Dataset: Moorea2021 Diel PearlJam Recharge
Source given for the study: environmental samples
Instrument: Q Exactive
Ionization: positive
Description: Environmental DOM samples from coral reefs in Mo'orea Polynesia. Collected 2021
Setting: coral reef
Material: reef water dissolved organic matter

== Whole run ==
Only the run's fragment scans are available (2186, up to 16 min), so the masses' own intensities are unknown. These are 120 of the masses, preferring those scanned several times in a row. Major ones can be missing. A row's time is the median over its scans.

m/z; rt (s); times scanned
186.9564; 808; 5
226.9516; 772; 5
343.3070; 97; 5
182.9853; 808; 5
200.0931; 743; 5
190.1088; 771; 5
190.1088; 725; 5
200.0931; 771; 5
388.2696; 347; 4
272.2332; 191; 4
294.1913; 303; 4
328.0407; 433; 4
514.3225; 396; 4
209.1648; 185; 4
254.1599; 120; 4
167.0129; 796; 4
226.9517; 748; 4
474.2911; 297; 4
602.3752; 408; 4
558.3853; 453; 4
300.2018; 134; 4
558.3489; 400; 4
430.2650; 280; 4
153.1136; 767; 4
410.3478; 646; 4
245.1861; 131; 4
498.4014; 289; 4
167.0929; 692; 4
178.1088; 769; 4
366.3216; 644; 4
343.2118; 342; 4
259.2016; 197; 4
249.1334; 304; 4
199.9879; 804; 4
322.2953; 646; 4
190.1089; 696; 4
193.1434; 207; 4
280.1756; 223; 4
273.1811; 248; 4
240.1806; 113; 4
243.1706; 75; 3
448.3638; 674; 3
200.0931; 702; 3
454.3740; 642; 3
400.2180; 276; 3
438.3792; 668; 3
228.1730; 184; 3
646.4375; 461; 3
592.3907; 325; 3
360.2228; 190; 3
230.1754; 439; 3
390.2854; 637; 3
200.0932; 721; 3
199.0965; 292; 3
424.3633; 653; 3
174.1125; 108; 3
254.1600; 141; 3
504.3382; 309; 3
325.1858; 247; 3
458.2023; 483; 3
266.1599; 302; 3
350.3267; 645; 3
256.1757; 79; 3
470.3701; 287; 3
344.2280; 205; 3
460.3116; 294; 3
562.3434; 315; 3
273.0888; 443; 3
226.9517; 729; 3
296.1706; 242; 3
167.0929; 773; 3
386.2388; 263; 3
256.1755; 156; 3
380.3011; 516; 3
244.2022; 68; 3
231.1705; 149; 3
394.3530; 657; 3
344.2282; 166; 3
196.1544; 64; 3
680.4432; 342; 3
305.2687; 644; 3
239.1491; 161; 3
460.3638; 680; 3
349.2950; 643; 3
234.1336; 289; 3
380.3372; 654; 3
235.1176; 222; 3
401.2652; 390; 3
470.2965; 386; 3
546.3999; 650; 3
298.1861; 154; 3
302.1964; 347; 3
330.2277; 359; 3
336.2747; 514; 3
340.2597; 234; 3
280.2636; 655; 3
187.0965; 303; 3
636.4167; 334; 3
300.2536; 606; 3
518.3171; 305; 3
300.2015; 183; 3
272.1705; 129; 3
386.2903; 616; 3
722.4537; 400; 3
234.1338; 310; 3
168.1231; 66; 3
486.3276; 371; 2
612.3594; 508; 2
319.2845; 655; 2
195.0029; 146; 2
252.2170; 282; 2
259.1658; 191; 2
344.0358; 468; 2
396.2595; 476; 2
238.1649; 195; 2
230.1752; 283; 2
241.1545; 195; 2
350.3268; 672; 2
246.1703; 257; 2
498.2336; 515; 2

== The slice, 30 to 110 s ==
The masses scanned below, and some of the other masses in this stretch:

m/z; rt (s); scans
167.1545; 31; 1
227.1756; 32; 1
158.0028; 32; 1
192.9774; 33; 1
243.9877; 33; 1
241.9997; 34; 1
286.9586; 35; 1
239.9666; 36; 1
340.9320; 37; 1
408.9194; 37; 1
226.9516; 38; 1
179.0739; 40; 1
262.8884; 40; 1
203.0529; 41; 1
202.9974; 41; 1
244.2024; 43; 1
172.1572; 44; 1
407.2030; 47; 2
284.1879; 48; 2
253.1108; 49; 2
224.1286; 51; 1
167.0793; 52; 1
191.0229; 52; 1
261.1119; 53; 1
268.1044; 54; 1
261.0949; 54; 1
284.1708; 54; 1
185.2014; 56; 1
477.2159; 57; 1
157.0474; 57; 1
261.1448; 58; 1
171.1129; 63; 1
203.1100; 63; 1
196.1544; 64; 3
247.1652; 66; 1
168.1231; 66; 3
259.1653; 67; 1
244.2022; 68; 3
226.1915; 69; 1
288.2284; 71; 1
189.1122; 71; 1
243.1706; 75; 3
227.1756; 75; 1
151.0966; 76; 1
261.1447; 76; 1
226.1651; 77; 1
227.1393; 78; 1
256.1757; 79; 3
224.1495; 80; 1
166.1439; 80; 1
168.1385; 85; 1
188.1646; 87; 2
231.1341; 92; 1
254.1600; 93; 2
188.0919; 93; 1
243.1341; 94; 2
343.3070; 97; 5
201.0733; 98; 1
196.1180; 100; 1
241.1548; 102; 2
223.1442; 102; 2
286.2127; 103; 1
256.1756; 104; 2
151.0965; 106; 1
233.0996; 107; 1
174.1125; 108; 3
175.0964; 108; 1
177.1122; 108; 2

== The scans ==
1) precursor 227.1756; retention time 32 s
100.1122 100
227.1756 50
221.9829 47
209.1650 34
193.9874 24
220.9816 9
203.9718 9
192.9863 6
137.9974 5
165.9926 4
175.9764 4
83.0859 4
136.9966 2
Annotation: Tentatively 1,8-diazacyclotetradecane-2,7-dione, O=C1CCCCC(=O)NCCCCCCN1 (C12H22N2O2, [M+H]+). A better scan would help confirm this. (p = 0.59).
Assigned peaks:
- 227.1756 C12H23N2O2+ precursor
- 209.1650 C12H21N2O+
- 100.1122 C6H14N+
Candidates for C12H22N2O2 [M+H]+, with the chance of each:
- 1,8-diazacyclotetradecane-2,7-dione, O=C1CCCCC(=O)NCCCCCCN1 (0.59)
- something else (0.41)

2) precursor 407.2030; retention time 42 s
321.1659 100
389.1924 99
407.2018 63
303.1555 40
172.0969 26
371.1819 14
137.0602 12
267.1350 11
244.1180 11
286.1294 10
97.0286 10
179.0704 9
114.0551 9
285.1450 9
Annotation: Best ion formula, uncertain: C17H31N2O9+. A better scan would help confirm this. (p = 0.61).
Assigned peaks:
- 407.2018 C17H31N2O9+ precursor
- 389.1924 C17H29N2O8+
- 371.1819 C17H27N2O7+
- 321.1659 C13H25N2O7+
- 303.1555 C13H23N2O6+
- 286.1294 C13H20NO6+
- 285.1450 C13H21N2O5+
- 244.1180 C11H18NO5+
- 179.0704 C10H11O3+
- 172.0969 C8H14NO3+
- 137.0602 C8H9O2+
- 114.0551 C5H8NO2+
- 97.0286 C5H5O2+

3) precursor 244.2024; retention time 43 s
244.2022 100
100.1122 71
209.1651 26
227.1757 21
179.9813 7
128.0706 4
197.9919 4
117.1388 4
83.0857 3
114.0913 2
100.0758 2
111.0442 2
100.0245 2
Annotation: Tentatively N'-(6-aminohexyl)hexanediamide, NCCCCCCNC(=O)CCCCC(N)=O (C12H25N3O2, [M+H]+). (p = 0.52).
Assigned peaks:
- 244.2022 C12H26N3O2+ precursor
- 227.1757 C12H23N2O2+
- 209.1651 C12H21N2O+
- 128.0706 C6H10NO2+
- 117.1388 C6H17N2+
- 100.1122 C6H14N+
Candidates for C12H25N3O2 [M+H]+, with the chance of each:
- N'-(6-aminohexyl)hexanediamide, NCCCCCCNC(=O)CCCCC(N)=O (0.52)
- something else (0.48)

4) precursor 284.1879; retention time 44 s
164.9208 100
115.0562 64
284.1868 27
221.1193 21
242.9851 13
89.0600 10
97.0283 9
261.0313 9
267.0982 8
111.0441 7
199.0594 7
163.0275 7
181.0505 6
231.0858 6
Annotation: Low-mass fragments fit 89.0600 C4H9O2+.

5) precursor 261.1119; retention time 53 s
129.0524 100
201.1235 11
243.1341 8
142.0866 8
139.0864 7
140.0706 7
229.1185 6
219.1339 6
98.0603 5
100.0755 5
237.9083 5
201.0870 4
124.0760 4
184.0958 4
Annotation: Low-mass fragments fit 142.0866 C7H12NO2+, 140.0706 C7H10NO2+, 139.0864 C7H11N2O+, 100.0755 C5H10NO+, 98.0603 C5H8NO+.

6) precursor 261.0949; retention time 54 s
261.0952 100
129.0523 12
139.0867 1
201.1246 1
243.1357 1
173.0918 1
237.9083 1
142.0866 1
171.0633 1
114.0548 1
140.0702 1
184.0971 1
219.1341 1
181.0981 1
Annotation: Ion C9H18NaO7+, likely [M+Na]+ of C9H18O7; structure open. (p = 0.95).
Assigned peaks:
- 261.0952 C9H18NaO7+ precursor
- 171.0633 C6H12NaO4+
- 129.0523 C4H10NaO3+

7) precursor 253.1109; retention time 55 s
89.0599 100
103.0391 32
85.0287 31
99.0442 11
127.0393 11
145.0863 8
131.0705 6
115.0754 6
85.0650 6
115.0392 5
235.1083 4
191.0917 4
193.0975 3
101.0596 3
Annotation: Low-mass fragments fit 145.0863 C7H13O3+, 131.0705 C6H11O3+, 115.0754 C6H11O2+, 103.0391 C4H7O3+, 89.0599 C4H9O2+, 85.0650 C5H9O+. Formula candidates: C10H21O5S+, score 0.41.

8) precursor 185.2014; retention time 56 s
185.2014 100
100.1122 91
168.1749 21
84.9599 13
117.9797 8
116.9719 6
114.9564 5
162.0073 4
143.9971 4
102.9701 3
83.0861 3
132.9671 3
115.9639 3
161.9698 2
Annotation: Ion C11H25N2+, likely [M+H]+ of C11H24N2; structure open. (p = 0.89). Class: Organonitrogen compounds.
Assigned peaks:
- 185.2014 C11H25N2+ precursor
- 168.1749 C11H22N+
- 100.1122 C6H14N+
Candidates for C11H24N2 [M+H]+, with the chance of each:
- N'-cyclopentylhexane-1,6-diamine, NCCCCCCNC1CCCC1 (0.50)
- something else (0.50)

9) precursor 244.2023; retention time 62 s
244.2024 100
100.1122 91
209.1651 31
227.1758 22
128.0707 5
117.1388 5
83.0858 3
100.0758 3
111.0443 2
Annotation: Tentatively N'-(6-aminohexyl)hexanediamide, NCCCCCCNC(=O)CCCCC(N)=O (C12H25N3O2, [M+H]+). (p = 0.52).
Assigned peaks:
- 244.2024 C12H26N3O2+ precursor
- 227.1758 C12H23N2O2+
- 209.1651 C12H21N2O+
- 128.0707 C6H10NO2+
- 117.1388 C6H17N2+
- 100.1122 C6H14N+
Candidates for C12H25N3O2 [M+H]+, with the chance of each:
- N'-(6-aminohexyl)hexanediamide, NCCCCCCNC(=O)CCCCC(N)=O (0.52)
- something else (0.48)

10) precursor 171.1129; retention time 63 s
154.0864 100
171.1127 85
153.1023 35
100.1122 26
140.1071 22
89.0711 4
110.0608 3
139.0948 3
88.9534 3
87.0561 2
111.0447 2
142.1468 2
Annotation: The ion is C8H15N2O2+. (p = 0.98).
Assigned peaks:
- 171.1127 C8H15N2O2+ precursor
- 154.0864 C8H12NO2+
- 153.1023 C8H13N2O+
- 100.1122 C6H14N+

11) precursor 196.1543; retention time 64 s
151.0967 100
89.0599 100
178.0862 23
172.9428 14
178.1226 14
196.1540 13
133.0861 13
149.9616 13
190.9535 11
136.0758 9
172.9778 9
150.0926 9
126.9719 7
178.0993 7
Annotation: Tentatively 2-[2-(2-Ethoxyethoxy)ethoxy]ethanol, CCOCCOCCOCCO or a related isomer (C8H18O4, [M+NH4]+). (p = 0.61).
Assigned peaks:
- 196.1540 C8H22NO4+ precursor
- 151.0967 C6H15O4+
- 133.0861 C6H13O3+
- 89.0599 C4H9O2+
Candidates for C8H18O4 [M+NH4]+, with the chance of each:
- 2-[2-(2-Ethoxyethoxy)ethoxy]ethanol, CCOCCOCCOCCO (0.38)
- something else (0.62)

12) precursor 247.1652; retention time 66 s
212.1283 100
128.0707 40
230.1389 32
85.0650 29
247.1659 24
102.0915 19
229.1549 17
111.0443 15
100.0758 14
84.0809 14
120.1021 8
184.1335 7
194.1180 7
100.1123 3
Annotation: The ion is C11H23N2O4+. (p = 1.00).
Assigned peaks:
- 247.1659 C11H23N2O4+ precursor
- 230.1389 C11H20NO4+
- 229.1549 C11H21N2O3+
- 212.1283 C11H18NO3+
- 194.1180 C11H16NO2+
- 184.1335 C10H18NO2+
- 128.0707 C6H10NO2+
- 120.1021 C5H14NO2+
- 111.0443 C6H7O2+
- 102.0915 C5H12NO+
- 100.0758 C5H10NO+
- 85.0650 C5H9O+
- 84.0809 C5H10N+

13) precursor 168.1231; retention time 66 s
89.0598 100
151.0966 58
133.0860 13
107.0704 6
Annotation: Likely Triethylene glycol, OCCOCCOCCO (C6H14O4, [M+NH4]+). (p = 0.81). Class: Organooxygen compounds.
Assigned peaks:
- 151.0966 C6H15O4+
- 133.0860 C6H13O3+
- 107.0704 C4H11O3+ (*OCCOCCO)
- 89.0598 C4H9O2+ (*CCOCCO)
Candidates for C6H14O4 [M+NH4]+, with the chance of each:
- Triethylene glycol, OCCOCCOCCO (0.81)
- something else (0.19)

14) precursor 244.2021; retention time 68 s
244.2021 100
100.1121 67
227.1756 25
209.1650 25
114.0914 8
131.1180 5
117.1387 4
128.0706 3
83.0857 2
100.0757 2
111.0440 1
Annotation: Tentatively N'-(6-aminohexyl)hexanediamide, NCCCCCCNC(=O)CCCCC(N)=O (C12H25N3O2, [M+H]+). (p = 0.52).
Assigned peaks:
- 244.2021 C12H26N3O2+ precursor
- 227.1756 C12H23N2O2+
- 209.1650 C12H21N2O+
- 131.1180 C6H15N2O+
- 128.0706 C6H10NO2+
- 117.1387 C6H17N2+
- 114.0914 C6H12NO+
- 100.1121 C6H14N+
Candidates for C12H25N3O2 [M+H]+, with the chance of each:
- N'-(6-aminohexyl)hexanediamide, NCCCCCCNC(=O)CCCCC(N)=O (0.52)
- something else (0.48)

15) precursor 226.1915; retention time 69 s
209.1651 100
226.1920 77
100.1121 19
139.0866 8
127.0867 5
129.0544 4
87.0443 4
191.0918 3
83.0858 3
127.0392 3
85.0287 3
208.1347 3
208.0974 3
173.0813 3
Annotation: Best ion formula, uncertain: C12H24N3O+. Another ion of the same compound would help confirm this. (p = 0.90).
Assigned peaks:
- 226.1920 C12H24N3O+ precursor
- 209.1651 C12H21N2O+
- 139.0866 C7H11N2O+
- 127.0867 C6H11N2O+
- 100.1121 C6H14N+

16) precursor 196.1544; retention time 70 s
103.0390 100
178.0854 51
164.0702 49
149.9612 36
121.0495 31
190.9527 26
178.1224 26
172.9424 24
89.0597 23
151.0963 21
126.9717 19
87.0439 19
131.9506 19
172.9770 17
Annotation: Best ion formula, uncertain: C8H22NO4+. A better scan would help confirm this.

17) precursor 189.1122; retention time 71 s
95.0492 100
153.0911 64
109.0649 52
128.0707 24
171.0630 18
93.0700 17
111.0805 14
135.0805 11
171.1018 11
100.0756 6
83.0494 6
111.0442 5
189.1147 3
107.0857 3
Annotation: The ion is C9H17O4+. (p = 1.00).
Assigned peaks:
- 171.1018 C9H15O3+
- 153.0911 C9H13O2+
- 135.0805 C9H11O+
- 111.0805 C7H11O+
- 111.0442 C6H7O2+
- 109.0649 C7H9O+
- 95.0492 C6H7O+
- 93.0700 C7H9+
- 83.0494 C5H7O+

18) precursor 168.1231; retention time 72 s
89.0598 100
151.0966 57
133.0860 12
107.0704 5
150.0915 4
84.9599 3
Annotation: Likely Triethylene glycol, OCCOCCOCCO (C6H14O4, [M+NH4]+). (p = 0.80). Class: Organooxygen compounds.
Assigned peaks:
- 151.0966 C6H15O4+
- 133.0860 C6H13O3+
- 107.0704 C4H11O3+ (*OCCOCCO)
- 89.0598 C4H9O2+ (*CCOCCO)
Candidates for C6H14O4 [M+NH4]+, with the chance of each:
- Triethylene glycol, OCCOCCOCCO (0.80)
- something else (0.20)

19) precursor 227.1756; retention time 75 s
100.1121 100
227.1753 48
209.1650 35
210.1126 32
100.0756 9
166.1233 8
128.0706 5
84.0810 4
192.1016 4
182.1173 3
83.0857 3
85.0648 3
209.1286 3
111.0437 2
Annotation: Likely 1,8-diazacyclotetradecane-2,7-dione, O=C1CCCCC(=O)NCCCCCCN1 (C12H22N2O2, [M+H]+). (p = 0.74).
Assigned peaks:
- 227.1753 C12H23N2O2+ precursor
- 209.1650 C12H21N2O+
- 166.1233 C10H16NO+
- 128.0706 C6H10NO2+
- 100.1121 C6H14N+
- 100.0756 C5H10NO+
Candidates for C12H22N2O2 [M+H]+, with the chance of each:
- 1,8-diazacyclotetradecane-2,7-dione, O=C1CCCCC(=O)NCCCCCCN1 (0.74)
- something else (0.26)

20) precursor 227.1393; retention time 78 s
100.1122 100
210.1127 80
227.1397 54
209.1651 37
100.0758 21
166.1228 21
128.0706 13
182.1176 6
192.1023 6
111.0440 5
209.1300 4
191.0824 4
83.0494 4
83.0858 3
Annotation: Ion C11H19N2O3+, likely [M+H]+ of C11H18N2O3; structure open. (p = 0.76).
Assigned peaks:
- 227.1397 C11H19N2O3+ precursor
- 210.1127 C11H16NO3+
- 192.1023 C11H14NO2+
- 182.1176 C10H16NO2+
- 166.1228 C10H16NO+
- 128.0706 C6H10NO2+
- 111.0440 C6H7O2+
- 100.1122 C6H14N+
- 100.0758 C5H10NO+

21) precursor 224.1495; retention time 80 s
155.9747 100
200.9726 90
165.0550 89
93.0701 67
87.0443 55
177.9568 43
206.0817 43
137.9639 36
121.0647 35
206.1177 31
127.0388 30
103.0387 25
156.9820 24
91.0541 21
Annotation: No confident match or formula.

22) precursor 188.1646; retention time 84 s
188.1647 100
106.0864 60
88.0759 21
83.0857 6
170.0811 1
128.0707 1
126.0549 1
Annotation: Tentatively Cyclohexyldiethanolamine, OCCN(CCO)C1CCCCC1 (C10H21NO2, [M+H]+). (p = 0.68). Class: Organonitrogen compounds.
Assigned peaks:
- 188.1647 C10H22NO2+ precursor
- 106.0864 C4H12NO2+
- 88.0759 C4H10NO+
- 83.0857 C6H11+
Candidates for C10H21NO2 [M+H]+, with the chance of each:
- Cyclohexyldiethanolamine, OCCN(CCO)C1CCCCC1 (0.68)
- something else (0.32)

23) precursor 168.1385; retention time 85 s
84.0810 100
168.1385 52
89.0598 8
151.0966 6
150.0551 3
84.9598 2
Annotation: Ion C10H18NO+, likely [M+H]+ of C10H17NO; structure open. (p = 0.72).
Assigned peaks:
- 168.1385 C10H18NO+ precursor
- 84.0810 C5H10N+
Candidates for C10H17NO [M+H]+, with the chance of each:
- 3-methyl-N-pent-4-ynylbutanamide, C#CCCCNC(=O)CC(C)C (0.05)
- N-pent-4-ynylpentanamide, C#CCCCNC(=O)CCCC (0.05)
- something else (0.90)

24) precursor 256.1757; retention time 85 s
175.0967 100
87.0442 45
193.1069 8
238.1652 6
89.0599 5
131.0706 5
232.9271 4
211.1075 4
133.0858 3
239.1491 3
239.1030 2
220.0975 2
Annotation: Ion C10H26NO6+, likely [M+NH4]+ of C10H22O6; structure open. (p = 0.95). Class: Organooxygen compounds.
Assigned peaks:
- 238.1652 C10H24NO5+
- 193.1069 C8H17O5+
- 175.0967 C8H15O4+
- 131.0706 C6H11O3+
- 89.0599 C4H9O2+
- 87.0442 C4H7O2+
Candidates for C10H22O6 [M+NH4]+, with the chance of each:
- 2-[2-[2-(2,2-dimethoxyethoxy)ethoxy]ethoxy]ethanol, COC(COCCOCCOCCO)OC (0.46)
- pentaethylene glycol, OCCOCCOCCOCCOCCO (0.05)
- 2-[2-(2,2-dimethoxyethoxy)ethoxy]-1,1-dimethoxyethane, COC(COCCOCC(OC)OC)OC (0.05)
- something else (0.44)

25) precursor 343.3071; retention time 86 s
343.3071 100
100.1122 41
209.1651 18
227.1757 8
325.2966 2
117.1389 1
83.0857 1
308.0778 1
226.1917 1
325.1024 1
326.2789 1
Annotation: Tentatively N,N'-bis(6-aminohexyl)hexanediamide, NCCCCCCNC(=O)CCCCC(=O)NCCCCCCN (C18H38N4O2, [M+H]+). (p = 0.58).
Assigned peaks:
- 343.3071 C18H39N4O2+ precursor
- 227.1757 C12H23N2O2+
- 100.1122 C6H14N+
Candidates for C18H38N4O2 [M+H]+, with the chance of each:
- N,N'-bis(6-aminohexyl)hexanediamide, NCCCCCCNC(=O)CCCCC(=O)NCCCCCCN (0.58)
- something else (0.42)

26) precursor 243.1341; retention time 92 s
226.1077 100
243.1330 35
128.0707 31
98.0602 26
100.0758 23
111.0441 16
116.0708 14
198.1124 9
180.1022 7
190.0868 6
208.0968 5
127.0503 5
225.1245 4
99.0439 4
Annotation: The ion is C11H19N2O4+. (p = 1.00).
Assigned peaks:
- 243.1330 C11H19N2O4+ precursor
- 226.1077 C11H16NO4+
- 225.1245 C11H17N2O3+
- 208.0968 C11H14NO3+
- 198.1124 C10H16NO3+
- 190.0868 C11H12NO2+
- 180.1022 C10H14NO2+
- 128.0707 C6H10NO2+
- 127.0503 C5H7N2O2+
- 116.0708 C5H10NO2+
- 111.0441 C6H7O2+
- 100.0758 C5H10NO+
- 99.0439 C5H7O2+
- 98.0602 C5H8NO+

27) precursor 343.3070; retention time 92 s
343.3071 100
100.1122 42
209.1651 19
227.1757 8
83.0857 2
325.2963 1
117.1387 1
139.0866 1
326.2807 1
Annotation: Tentatively N,N'-bis(6-aminohexyl)hexanediamide, NCCCCCCNC(=O)CCCCC(=O)NCCCCCCN (C18H38N4O2, [M+H]+). (p = 0.58).
Assigned peaks:
- 343.3071 C18H39N4O2+ precursor
- 227.1757 C12H23N2O2+
- 100.1122 C6H14N+
- 83.0857 C6H11+
Candidates for C18H38N4O2 [M+H]+, with the chance of each:
- N,N'-bis(6-aminohexyl)hexanediamide, NCCCCCCNC(=O)CCCCC(=O)NCCCCCCN (0.58)
- something else (0.42)

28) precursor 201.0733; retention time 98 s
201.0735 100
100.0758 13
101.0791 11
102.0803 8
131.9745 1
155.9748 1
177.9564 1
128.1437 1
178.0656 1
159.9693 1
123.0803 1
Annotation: The ion is C7H14NaO5+. Another ion of the same compound would help confirm this.

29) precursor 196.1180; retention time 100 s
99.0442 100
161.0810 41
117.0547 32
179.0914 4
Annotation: The ion is C7H18NO5+. (p = 0.99).
Assigned peaks:
- 161.0810 C7H13O4+
- 117.0547 C5H9O3+
- 99.0442 C5H7O2+

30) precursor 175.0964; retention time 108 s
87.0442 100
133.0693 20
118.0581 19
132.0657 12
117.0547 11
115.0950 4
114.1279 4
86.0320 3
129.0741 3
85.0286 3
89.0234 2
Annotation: Best ion formula, uncertain: C8H15O4+. (p = 0.69).
Assigned peaks:
- 117.0547 C5H9O3+
- 87.0442 C4H7O2+

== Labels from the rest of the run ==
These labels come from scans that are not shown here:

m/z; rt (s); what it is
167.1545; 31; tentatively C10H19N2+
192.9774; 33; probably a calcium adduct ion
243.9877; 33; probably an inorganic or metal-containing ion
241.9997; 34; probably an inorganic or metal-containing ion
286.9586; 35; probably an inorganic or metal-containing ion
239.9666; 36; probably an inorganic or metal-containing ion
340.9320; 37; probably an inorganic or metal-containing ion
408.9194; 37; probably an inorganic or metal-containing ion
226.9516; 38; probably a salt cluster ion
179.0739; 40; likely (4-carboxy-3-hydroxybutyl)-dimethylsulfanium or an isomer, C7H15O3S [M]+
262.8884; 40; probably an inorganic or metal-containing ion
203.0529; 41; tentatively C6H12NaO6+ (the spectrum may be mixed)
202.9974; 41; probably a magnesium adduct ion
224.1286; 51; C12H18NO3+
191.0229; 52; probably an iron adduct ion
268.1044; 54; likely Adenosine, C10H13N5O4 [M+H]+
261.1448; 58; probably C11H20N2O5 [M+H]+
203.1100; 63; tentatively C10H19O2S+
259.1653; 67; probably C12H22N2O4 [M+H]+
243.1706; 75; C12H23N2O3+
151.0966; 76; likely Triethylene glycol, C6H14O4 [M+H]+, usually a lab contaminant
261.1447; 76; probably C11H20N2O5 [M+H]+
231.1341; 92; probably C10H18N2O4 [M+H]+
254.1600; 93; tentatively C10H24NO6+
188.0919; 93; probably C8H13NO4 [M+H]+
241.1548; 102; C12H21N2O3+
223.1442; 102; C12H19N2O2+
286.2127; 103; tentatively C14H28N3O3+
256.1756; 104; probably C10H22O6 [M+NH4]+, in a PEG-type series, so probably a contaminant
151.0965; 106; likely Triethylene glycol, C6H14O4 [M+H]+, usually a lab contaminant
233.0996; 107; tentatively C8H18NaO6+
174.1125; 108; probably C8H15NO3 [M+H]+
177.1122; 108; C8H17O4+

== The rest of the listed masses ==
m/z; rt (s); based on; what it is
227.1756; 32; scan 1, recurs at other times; tentatively 1,8-diazacyclotetradecane-2,7-dione, C12H22N2O2 [M+H]+, usually a lab contaminant (perhaps background, or a peak's tail)
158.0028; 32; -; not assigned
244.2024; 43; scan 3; tentatively N'-(6-aminohexyl)hexanediamide, C12H25N3O2 [M+H]+, usually a lab contaminant
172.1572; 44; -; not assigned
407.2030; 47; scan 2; tentatively C17H31N2O9+
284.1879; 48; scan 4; not assigned
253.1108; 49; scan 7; not assigned
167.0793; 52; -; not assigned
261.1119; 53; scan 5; not assigned
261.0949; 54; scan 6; probably C9H18O7 [M+Na]+
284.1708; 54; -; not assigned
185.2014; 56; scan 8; probably C11H24N2 [M+H]+
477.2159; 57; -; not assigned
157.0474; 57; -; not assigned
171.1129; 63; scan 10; C8H15N2O2+
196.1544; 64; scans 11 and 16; tentatively 2-[2-(2-Ethoxyethoxy)ethoxy]ethanol or an isomer, C8H18O4 [M+NH4]+, usually a lab contaminant
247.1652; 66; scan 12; C11H23N2O4+
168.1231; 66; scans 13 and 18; likely Triethylene glycol, C6H14O4 [M+NH4]+, usually a lab contaminant
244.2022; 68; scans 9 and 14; tentatively N'-(6-aminohexyl)hexanediamide, C12H25N3O2 [M+H]+, usually a lab contaminant
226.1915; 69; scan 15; tentatively C12H24N3O+
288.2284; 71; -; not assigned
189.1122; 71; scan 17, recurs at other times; C9H17O4+ (perhaps background, or a peak's tail)
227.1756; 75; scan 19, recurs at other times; likely 1,8-diazacyclotetradecane-2,7-dione, C12H22N2O2 [M+H]+, usually a lab contaminant (perhaps background, or a peak's tail)
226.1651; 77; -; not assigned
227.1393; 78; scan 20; probably C11H18N2O3 [M+H]+
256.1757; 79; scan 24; probably C10H22O6 [M+NH4]+
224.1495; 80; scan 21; not assigned
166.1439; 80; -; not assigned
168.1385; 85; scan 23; probably C10H17NO [M+H]+
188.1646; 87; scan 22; tentatively Cyclohexyldiethanolamine, C10H21NO2 [M+H]+, usually a lab contaminant
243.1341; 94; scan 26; C11H19N2O4+
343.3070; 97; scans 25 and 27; tentatively N,N'-bis(6-aminohexyl)hexanediamide, C18H38N4O2 [M+H]+, usually a lab contaminant
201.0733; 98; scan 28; probably C7H14NaO5+
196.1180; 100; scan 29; C7H18NO5+
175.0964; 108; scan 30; tentatively C8H15O4+